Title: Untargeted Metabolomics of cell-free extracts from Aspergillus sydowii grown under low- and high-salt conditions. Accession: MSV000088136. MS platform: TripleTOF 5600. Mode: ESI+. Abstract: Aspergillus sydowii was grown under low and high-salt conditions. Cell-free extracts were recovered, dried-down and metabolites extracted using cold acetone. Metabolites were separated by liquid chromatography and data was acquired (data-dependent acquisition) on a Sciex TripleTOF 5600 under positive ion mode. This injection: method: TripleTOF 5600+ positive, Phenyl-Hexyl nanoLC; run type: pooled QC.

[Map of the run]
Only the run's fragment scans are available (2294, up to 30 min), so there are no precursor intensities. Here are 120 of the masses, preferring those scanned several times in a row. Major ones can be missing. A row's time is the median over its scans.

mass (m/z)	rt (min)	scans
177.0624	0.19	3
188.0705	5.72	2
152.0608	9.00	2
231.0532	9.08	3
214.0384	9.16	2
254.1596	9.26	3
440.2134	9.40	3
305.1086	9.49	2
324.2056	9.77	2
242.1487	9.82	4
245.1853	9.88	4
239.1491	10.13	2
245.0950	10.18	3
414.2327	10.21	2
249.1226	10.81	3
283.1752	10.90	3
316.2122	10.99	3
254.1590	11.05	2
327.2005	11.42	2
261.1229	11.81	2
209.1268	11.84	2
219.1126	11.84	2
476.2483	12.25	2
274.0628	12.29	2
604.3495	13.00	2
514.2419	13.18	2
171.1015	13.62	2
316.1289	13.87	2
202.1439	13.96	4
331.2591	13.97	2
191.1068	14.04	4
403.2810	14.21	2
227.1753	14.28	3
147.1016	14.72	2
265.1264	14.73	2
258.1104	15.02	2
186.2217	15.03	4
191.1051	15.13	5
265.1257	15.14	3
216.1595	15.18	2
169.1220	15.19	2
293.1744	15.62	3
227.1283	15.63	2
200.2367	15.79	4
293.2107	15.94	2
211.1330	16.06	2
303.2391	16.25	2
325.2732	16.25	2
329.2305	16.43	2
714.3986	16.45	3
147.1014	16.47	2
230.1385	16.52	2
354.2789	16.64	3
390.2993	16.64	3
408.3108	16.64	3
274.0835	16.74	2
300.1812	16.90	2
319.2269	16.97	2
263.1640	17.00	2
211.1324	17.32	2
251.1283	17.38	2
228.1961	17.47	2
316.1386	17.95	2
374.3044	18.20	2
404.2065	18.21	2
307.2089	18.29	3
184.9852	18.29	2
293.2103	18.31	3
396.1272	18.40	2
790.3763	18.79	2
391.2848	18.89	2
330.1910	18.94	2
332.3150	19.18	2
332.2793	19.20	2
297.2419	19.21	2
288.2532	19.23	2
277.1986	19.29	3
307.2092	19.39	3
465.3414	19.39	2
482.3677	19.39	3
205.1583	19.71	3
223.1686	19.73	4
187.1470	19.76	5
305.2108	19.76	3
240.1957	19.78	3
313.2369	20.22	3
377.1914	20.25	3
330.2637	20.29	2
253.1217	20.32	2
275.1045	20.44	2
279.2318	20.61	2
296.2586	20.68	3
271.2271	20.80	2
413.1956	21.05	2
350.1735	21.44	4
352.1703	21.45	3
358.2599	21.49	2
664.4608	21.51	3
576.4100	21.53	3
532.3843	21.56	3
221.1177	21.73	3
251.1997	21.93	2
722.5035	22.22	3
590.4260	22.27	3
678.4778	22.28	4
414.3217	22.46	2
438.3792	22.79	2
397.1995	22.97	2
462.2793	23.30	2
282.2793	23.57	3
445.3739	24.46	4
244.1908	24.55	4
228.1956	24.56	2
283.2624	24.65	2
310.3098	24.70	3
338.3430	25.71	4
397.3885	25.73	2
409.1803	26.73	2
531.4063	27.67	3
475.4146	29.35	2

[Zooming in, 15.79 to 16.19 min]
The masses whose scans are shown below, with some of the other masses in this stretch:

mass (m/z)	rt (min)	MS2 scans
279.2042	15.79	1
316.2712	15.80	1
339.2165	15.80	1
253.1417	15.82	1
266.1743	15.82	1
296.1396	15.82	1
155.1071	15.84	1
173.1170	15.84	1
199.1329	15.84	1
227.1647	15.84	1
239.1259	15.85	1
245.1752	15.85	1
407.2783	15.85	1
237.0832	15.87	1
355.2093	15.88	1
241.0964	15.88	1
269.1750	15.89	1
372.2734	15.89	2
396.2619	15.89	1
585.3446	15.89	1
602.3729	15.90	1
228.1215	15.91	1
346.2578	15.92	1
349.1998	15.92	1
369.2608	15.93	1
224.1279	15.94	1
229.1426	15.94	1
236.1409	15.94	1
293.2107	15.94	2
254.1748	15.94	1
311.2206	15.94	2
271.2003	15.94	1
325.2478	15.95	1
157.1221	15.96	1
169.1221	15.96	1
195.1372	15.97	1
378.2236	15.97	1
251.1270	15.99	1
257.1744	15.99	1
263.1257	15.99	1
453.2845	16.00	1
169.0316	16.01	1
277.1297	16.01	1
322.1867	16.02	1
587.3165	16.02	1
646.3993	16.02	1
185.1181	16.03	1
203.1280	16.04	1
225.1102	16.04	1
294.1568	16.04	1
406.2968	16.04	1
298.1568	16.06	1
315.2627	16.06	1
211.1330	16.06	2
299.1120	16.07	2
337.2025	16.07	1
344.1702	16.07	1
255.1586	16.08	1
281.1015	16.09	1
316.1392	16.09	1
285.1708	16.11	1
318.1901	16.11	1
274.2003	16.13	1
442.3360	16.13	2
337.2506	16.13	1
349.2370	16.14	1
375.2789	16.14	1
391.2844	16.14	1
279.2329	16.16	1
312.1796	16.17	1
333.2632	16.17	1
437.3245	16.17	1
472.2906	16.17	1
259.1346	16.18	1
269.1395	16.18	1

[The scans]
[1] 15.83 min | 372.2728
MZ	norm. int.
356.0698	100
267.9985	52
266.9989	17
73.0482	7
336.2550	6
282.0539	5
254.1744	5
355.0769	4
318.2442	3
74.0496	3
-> Tentative composition C20H38NO5+. Some main peaks are unassigned, so the spectrum may be mixed.

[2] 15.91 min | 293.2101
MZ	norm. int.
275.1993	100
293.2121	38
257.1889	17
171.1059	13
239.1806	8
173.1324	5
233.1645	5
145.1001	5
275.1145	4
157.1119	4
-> C18H29O3+; most likely C18H28O3 as [M+H]+. No structure assigned. (p = 0.83).
Assigned peaks:
- 173.1324 C13H17+
- 239.1806 C18H23+ (3 H2O lost)
- 257.1889 C18H25O+ (2 H2O lost)
- 275.1993 C18H27O2+ (H2O lost)
- 293.2121 C18H29O3+ (precursor)

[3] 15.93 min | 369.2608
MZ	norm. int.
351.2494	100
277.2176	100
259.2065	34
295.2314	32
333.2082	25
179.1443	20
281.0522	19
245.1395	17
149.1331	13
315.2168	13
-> Precursor loses H2O to 351.2494. Low-mass fragments fit 149.1331 C11H17+. No confident formula. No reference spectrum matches.

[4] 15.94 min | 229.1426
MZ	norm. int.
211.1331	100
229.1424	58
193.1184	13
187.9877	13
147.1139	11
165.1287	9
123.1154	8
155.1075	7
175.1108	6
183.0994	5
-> C12H21O4+; most likely C12H20O4 as [M+H]+. No structure assigned. (p = 0.84).
Assigned peaks:
- 155.1075 C9H15O2+ (C3H6O2 lost)
- 165.1287 C11H17O+ (CH2O2 + H2O lost)
- 175.1108 C12H15O+ (3 H2O lost)
- 211.1331 C12H19O3+ (H2O lost)
- 229.1424 C12H21O4+ (precursor)

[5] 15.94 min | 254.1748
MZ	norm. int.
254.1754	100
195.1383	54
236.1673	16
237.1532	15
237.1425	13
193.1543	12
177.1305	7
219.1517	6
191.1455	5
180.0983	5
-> Tentative composition C14H24NO3+. A better scan would help confirm this.

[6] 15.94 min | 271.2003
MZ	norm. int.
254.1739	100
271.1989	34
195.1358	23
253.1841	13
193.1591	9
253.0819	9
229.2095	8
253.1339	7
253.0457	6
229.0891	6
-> Tentative composition C14H27N2O3+. This ion alone may not settle the call. (p = 0.53).
Assigned peaks:
- 193.1591 C13H21O+ (CH6N2O2 lost)
- 254.1739 C14H24NO3+ (NH3 lost)
- 271.1989 C14H27N2O3+ (precursor)

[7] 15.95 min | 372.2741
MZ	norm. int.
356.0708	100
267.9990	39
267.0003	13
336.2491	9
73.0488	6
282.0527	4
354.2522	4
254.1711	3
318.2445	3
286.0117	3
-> Tentative composition C20H38NO5+. Some main peaks are unassigned, so the spectrum may be mixed.

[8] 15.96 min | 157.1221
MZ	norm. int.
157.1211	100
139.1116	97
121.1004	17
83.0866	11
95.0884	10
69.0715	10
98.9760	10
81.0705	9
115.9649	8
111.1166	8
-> C9H17O2+; most likely C9H16O2 as [M+H]+. No structure assigned. (p = 0.75). Class: Lactones.
Candidates for C9H16O2 [M+H]+, with the chance of each:
- Delta-nonalactone, CCCCC1CCCC(=O)O1: 0.22
- -Nonanolactone, CCCCCC1CCC(=O)O1: 0.06
- Ethyl 4-heptenoate, CCC=CCCC(=O)OCC: 0.05
- 7-propan-2-yloxepan-2-one, CC(C)C1CCCCC(=O)O1: 0.03
- ethyl 2-heptenoate, CCCCC=CC(=O)OCC: 0.03
- other: 0.61
Assigned peaks:
- 81.0705 C6H9+ (C3H8O2 lost)
- 83.0866 C6H11+ (C3H6O2 lost)
- 111.1166 C8H15+ (CH2O2 lost)
- 121.1004 C9H13+ (2 H2O lost)
- 139.1116 C9H15O+ (H2O lost)
- 157.1211 C9H17O2+ (precursor)

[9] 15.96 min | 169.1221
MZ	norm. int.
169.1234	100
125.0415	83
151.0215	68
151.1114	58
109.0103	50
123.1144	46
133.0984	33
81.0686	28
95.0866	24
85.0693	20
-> C10H17O2+; most likely C10H16O2 as [M+H]+. No structure assigned.

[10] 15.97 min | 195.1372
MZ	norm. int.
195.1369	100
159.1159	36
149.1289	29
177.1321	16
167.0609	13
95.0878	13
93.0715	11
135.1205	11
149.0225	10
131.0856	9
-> The ion is C12H19O2+.

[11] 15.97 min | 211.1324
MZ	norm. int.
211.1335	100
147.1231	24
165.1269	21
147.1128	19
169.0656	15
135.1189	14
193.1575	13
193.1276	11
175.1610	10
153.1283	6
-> Tentative composition C12H19O3+.

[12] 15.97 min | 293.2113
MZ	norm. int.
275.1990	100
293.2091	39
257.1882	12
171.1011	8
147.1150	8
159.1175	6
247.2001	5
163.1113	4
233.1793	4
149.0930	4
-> C18H29O3+; most likely C18H28O3 as [M+H]+. No structure assigned. (p = 0.80).
Assigned peaks:
- 159.1175 C12H15+
- 163.1113 C11H15O+
- 171.1011 C9H15O3+
- 275.1990 C18H27O2+ (H2O lost)
- 293.2091 C18H29O3+ (precursor)

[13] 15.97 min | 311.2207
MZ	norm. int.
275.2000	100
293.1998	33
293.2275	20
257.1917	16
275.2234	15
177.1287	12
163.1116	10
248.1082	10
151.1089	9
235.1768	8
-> C18H31O4+; most likely C18H30O4 as [M+H]+. No structure assigned. (p = 0.83).
Assigned peaks:
- 163.1116 C11H15O+
- 177.1287 C12H17O+
- 257.1917 C18H25O+ (3 H2O lost)
- 275.2000 C18H27O2+ (2 H2O lost)

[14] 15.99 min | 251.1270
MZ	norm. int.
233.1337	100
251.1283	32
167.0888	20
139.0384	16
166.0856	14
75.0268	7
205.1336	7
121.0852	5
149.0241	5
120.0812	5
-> Tentative composition C12H20NaO4+. This ion alone may not settle the call. Some main peaks are unassigned, so the spectrum may be mixed.

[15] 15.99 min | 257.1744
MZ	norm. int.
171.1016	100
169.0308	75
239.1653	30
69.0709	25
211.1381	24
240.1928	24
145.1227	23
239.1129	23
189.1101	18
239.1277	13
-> C14H25O4+; most likely C14H24O4 as [M+H]+. No structure assigned.

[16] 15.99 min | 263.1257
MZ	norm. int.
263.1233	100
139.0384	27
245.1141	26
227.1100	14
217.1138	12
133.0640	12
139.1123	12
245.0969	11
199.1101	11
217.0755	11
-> Precursor loses CH2O2 + H2O to 199.1101. No confident formula. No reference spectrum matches.

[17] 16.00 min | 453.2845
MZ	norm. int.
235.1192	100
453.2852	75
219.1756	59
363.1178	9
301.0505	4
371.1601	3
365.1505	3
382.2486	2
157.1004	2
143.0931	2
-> Candidate ion formulas, none certain: C25H41O7+ 0.35. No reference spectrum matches.

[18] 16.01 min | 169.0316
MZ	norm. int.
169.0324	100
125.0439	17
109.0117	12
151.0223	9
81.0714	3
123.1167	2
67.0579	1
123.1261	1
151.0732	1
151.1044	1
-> Tentative composition C8H9O2S+. The call may need more than this one scan. (p = 0.81).
Candidates for C8H8O2S [M+H]+, with the chance of each:
- 4-methylsulfanylbenzoic acid, CSc1ccc(C(=O)O)cc1: 0.07
- 5,6-dihydro-4H-cyclopenta[b]thiophene-2-carboxylic acid, O=C(O)c1cc2c(s1)CCC2: 0.04
- other: 0.89
Assigned peaks:
- 109.0117 C6H5S+ (C2H4O2 lost)
- 151.0223 C8H7OS+ (H2O lost)
- 169.0324 C8H9O2S+ (precursor)

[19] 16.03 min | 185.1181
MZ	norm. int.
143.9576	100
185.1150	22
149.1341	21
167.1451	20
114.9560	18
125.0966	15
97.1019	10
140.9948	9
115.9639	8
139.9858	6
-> Tentative composition C10H17O3+. May be an in-source fragment. Some main peaks are unassigned, so the spectrum may be mixed.

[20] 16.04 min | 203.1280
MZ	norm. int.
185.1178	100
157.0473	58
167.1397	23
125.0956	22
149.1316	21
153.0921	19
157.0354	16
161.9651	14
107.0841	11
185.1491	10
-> Tentative composition C10H19O4+. The call may need more than this one scan.

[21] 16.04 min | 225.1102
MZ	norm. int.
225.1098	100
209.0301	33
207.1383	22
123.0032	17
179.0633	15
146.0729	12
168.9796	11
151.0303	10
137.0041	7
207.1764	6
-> The ion is C10H18NaO4+. This ion alone may not settle the call.

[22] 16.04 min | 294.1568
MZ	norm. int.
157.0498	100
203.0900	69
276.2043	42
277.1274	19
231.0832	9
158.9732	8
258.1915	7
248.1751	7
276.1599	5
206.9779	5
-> C12H24NO7+; most likely C12H20O7 as [M+NH4]+. No structure assigned. A better scan would help confirm this. (p = 0.73).
Candidates for C12H20O7 [M+NH4]+, with the chance of each:
- Triethyl citrate, CCOC(=O)CC(O)(CC(=O)OCC)C(=O)OCC: 0.33
- CCOC(=O)C1OC(C)(OCC)OC1C(=O)OCC: 0.08
- CCOC(=O)C(O)C1CCC(C(O)C(=O)OCC)O1: 0.06
- triethyl 1-hydroxypropane-1,2,3-tricarboxylate, CCOC(=O)CC(C(=O)OCC)C(O)C(=O)OCC: 0.05
- diethyl 3-hydroxy-3-(2-methoxyacetyl)pentanedioate, CCOC(=O)CC(O)(CC(=O)OCC)C(=O)COC: 0.04
- other: 0.44
Assigned peaks:
- 157.0498 C7H9O4+
- 277.1274 C12H21O7+ (NH3 lost)

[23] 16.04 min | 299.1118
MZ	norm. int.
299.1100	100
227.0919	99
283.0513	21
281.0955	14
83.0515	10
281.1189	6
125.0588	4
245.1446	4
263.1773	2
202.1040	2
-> Elutes with scan 22, and together they fit one molecule, C12H20O7, as [M+NH4]+ there and [M+Na]+ here. So this ion is probably C12H20NaO7+.
Assigned peaks:
- 125.0588 C7H9O2+
- 227.0919 C11H15O5+
- 299.1100 C12H20NaO7+ (precursor)

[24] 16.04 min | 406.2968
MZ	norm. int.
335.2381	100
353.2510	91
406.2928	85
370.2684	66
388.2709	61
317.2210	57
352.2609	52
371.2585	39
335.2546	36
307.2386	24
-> Tentative composition C24H40NO4+.

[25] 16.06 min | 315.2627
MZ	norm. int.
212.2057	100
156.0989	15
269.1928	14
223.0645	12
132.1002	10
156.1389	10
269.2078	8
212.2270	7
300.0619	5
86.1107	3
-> Tentative composition C17H35N2O3+. A better scan would help confirm this. Some main peaks are unassigned, so the spectrum may be mixed.

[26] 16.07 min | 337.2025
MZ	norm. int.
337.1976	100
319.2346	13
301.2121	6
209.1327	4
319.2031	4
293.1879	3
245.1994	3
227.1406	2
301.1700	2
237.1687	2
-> No confident formula. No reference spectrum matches.

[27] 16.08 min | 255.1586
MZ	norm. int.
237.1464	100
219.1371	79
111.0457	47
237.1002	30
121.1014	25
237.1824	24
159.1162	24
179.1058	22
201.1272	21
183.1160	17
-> The ion is C14H23O4+.

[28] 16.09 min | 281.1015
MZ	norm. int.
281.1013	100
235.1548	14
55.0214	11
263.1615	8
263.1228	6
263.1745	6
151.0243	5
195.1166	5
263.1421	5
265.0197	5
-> The ion is C14H17O6+. This ion alone may not settle the call.

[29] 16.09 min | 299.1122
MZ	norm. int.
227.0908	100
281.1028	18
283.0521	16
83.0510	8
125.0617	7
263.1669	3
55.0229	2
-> Elutes with scan 22, and together they fit one molecule, C12H20O7, as [M+NH4]+ there and [M+Na]+ here. Without that clue: Tentatively pentaerythritol triacetate, C=CC(=O)OCC(CO)(COC(=O)C=C)COC(=O)C=C (C14H18O7, [M+H]+). (p = 0.54).
Candidates for C14H18O7 [M+H]+, with the chance of each:
- pentaerythritol triacetate, C=CC(=O)OCC(CO)(COC(=O)C=C)COC(=O)C=C: 0.54
- C=CC(=O)OCC(CCO)(COC(=O)C=C)OC(=O)C=C: 0.07
- C=CC(=O)OCC(CO)C(COC(=O)C=C)OC(=O)C=C: 0.07
- [5-hydroxy-2,3-di(prop-2-enoyloxy)pentyl] prop-2-enoate, C=CC(=O)OCC(OC(=O)C=C)C(CCO)OC(=O)C=C: 0.05
- other: 0.27
Assigned peaks:
- 227.0908 C11H15O5+ (C3H4O2 lost)
- 281.1028 C14H17O6+ (H2O lost)

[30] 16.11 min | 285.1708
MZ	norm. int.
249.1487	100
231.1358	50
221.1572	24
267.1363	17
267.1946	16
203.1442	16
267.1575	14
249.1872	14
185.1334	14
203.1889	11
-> C15H25O5+; most likely C15H24O5 as [M+H]+. No structure assigned. (p = 0.82).
Assigned peaks:
- 185.1334 C14H17+
- 203.1442 C14H19O+
- 249.1487 C15H21O3+ (2 H2O lost)
- 267.1575 C15H23O4+ (H2O lost)

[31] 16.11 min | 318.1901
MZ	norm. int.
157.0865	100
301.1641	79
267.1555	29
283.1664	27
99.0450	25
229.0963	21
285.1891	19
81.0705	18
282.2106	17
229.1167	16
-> Tentative composition C15H28NO6+. The call may need more than this one scan. (p = 0.70).
Assigned peaks:
- 81.0705 C6H9+
- 99.0450 C5H7O2+
- 157.0865 C8H13O3+
- 229.0963 C10H15NO5+•
- 301.1641 C15H25O6+ (NH3 lost)

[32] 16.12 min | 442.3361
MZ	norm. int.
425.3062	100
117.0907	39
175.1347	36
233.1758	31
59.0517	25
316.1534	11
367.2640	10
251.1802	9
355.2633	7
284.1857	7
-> Tentative composition C21H48NO8+. This ion alone may not settle the call.

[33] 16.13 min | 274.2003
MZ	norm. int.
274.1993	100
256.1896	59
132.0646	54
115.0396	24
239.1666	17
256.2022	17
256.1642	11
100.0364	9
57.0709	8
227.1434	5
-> The ion is C14H28NO4+. A better scan would help confirm this. (p = 0.95).
Assigned peaks:
- 57.0709 C4H9+
- 115.0396 C5H7O3+
- 132.0646 C5H10NO3+
- 256.1896 C14H26NO3+ (H2O lost)
- 274.1993 C14H28NO4+ (precursor)

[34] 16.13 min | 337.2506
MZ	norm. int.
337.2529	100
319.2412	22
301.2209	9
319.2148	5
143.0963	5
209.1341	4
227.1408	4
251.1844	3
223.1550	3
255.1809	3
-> Precursor loses H2O to 319.2412. No confident formula. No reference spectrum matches.

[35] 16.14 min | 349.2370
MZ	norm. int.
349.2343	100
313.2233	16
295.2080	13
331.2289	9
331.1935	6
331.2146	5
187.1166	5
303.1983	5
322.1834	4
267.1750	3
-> Precursor loses H2O to 331.2289. No confident formula. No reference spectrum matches.

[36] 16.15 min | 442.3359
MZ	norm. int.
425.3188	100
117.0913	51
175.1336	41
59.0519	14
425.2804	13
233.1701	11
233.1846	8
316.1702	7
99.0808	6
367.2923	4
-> Tentative composition C21H48NO8+. This ion alone may not settle the call.

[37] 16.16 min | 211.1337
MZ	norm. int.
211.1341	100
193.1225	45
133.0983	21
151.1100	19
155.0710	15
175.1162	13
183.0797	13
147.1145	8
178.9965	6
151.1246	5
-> C12H19O3+; most likely C12H18O3 as [M+H]+. No structure assigned.

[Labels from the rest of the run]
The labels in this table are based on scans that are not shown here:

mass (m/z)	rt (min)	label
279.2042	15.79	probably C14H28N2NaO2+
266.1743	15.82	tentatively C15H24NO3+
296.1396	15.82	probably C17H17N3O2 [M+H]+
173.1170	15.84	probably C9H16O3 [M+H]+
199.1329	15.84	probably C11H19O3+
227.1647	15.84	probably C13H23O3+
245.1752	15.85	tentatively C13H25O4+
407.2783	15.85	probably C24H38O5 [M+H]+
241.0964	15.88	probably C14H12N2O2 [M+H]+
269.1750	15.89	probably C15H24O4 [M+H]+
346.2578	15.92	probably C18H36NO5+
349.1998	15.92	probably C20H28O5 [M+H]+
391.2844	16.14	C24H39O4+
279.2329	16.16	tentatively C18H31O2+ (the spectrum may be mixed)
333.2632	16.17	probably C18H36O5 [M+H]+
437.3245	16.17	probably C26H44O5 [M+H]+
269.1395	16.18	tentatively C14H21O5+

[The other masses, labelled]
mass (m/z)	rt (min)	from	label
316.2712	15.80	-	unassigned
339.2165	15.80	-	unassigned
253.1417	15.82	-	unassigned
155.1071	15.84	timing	probably [M+H-H2O]+ of the molecule that gives 173.1170 (C9H16O3)
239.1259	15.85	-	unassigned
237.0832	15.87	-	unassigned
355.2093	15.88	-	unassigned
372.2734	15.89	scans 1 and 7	tentatively C20H38NO5+ (the spectrum may be mixed)
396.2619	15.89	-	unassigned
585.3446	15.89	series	probably an ethoxylated polymer, one of a series 44.026 Da apart in neutral mass
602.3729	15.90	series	probably an ethoxylated polymer, one of a series 44.026 Da apart in neutral mass
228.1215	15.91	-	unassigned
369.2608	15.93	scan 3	unassigned
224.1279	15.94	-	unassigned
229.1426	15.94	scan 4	probably C12H20O4 [M+H]+
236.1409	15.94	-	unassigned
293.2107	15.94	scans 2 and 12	probably C18H28O3 [M+H]+
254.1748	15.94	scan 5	tentatively C14H24NO3+
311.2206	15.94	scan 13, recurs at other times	probably C18H30O4 [M+H]+ (perhaps background, or a peak's tail)
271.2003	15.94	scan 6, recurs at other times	tentatively C14H27N2O3+ (perhaps background, or a peak's tail)
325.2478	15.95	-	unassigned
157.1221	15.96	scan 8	probably C9H16O2 [M+H]+
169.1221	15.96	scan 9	probably C10H16O2 [M+H]+
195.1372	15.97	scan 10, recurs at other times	probably C12H19O2+ (perhaps background, or a peak's tail)
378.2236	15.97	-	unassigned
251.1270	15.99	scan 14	tentatively C12H20NaO4+ (the spectrum may be mixed)
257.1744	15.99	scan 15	probably C14H24O4 [M+H]+
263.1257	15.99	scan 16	unassigned
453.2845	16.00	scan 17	unassigned
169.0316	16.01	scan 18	tentatively C8H9O2S+
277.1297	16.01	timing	probably [M+H]+ of the molecule that gives 294.1568 (C12H20O7)
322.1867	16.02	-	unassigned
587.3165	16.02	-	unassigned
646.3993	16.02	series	probably an ethoxylated polymer, one of a series 44.026 Da apart in neutral mass
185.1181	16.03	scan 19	tentatively C10H17O3+ (the spectrum may be mixed)
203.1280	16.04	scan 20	tentatively C10H19O4+
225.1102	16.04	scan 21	probably C10H18NaO4+
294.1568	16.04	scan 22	probably C12H20O7 [M+NH4]+
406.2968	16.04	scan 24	tentatively C24H40NO4+
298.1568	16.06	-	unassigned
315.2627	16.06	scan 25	tentatively C17H35N2O3+ (the spectrum may be mixed)
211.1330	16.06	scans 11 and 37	probably C12H18O3 [M+H]+
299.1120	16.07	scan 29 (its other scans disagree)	tentatively pentaerythritol triacetate, C14H18O7 [M+H]+, usually a lab contaminant
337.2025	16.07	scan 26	unassigned
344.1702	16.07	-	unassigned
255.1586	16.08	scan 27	probably C14H23O4+
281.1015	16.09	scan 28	probably C14H17O6+
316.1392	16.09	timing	probably [M+NH4]+ of the molecule that gives 299.1120 (tentatively pentaerythritol triacetate), usually a lab contaminant
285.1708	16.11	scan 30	probably C15H24O5 [M+H]+
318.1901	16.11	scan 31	tentatively C15H28NO6+
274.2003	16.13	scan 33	probably C14H28NO4+
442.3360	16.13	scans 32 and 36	tentatively C21H48NO8+
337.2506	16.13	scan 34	unassigned
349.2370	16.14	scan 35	unassigned
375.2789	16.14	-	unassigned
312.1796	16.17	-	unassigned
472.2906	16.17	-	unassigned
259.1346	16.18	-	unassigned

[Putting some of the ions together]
- At 15.84 min, 2 masses probably come from one molecule, C9H16O3: 173.1170 [M+H]+ and 155.1071 [M+H-H2O]+.
- At 16.04 min, 2 masses probably come from one molecule, C12H20O7: 294.1568 [M+NH4]+ and 277.1297 [M+H]+.
- At 16.07 min, 2 masses probably come from one molecule, tentatively pentaerythritol triacetate (C14H18O7), usually a lab contaminant: 299.1120 [M+H]+ and 316.1392 [M+NH4]+.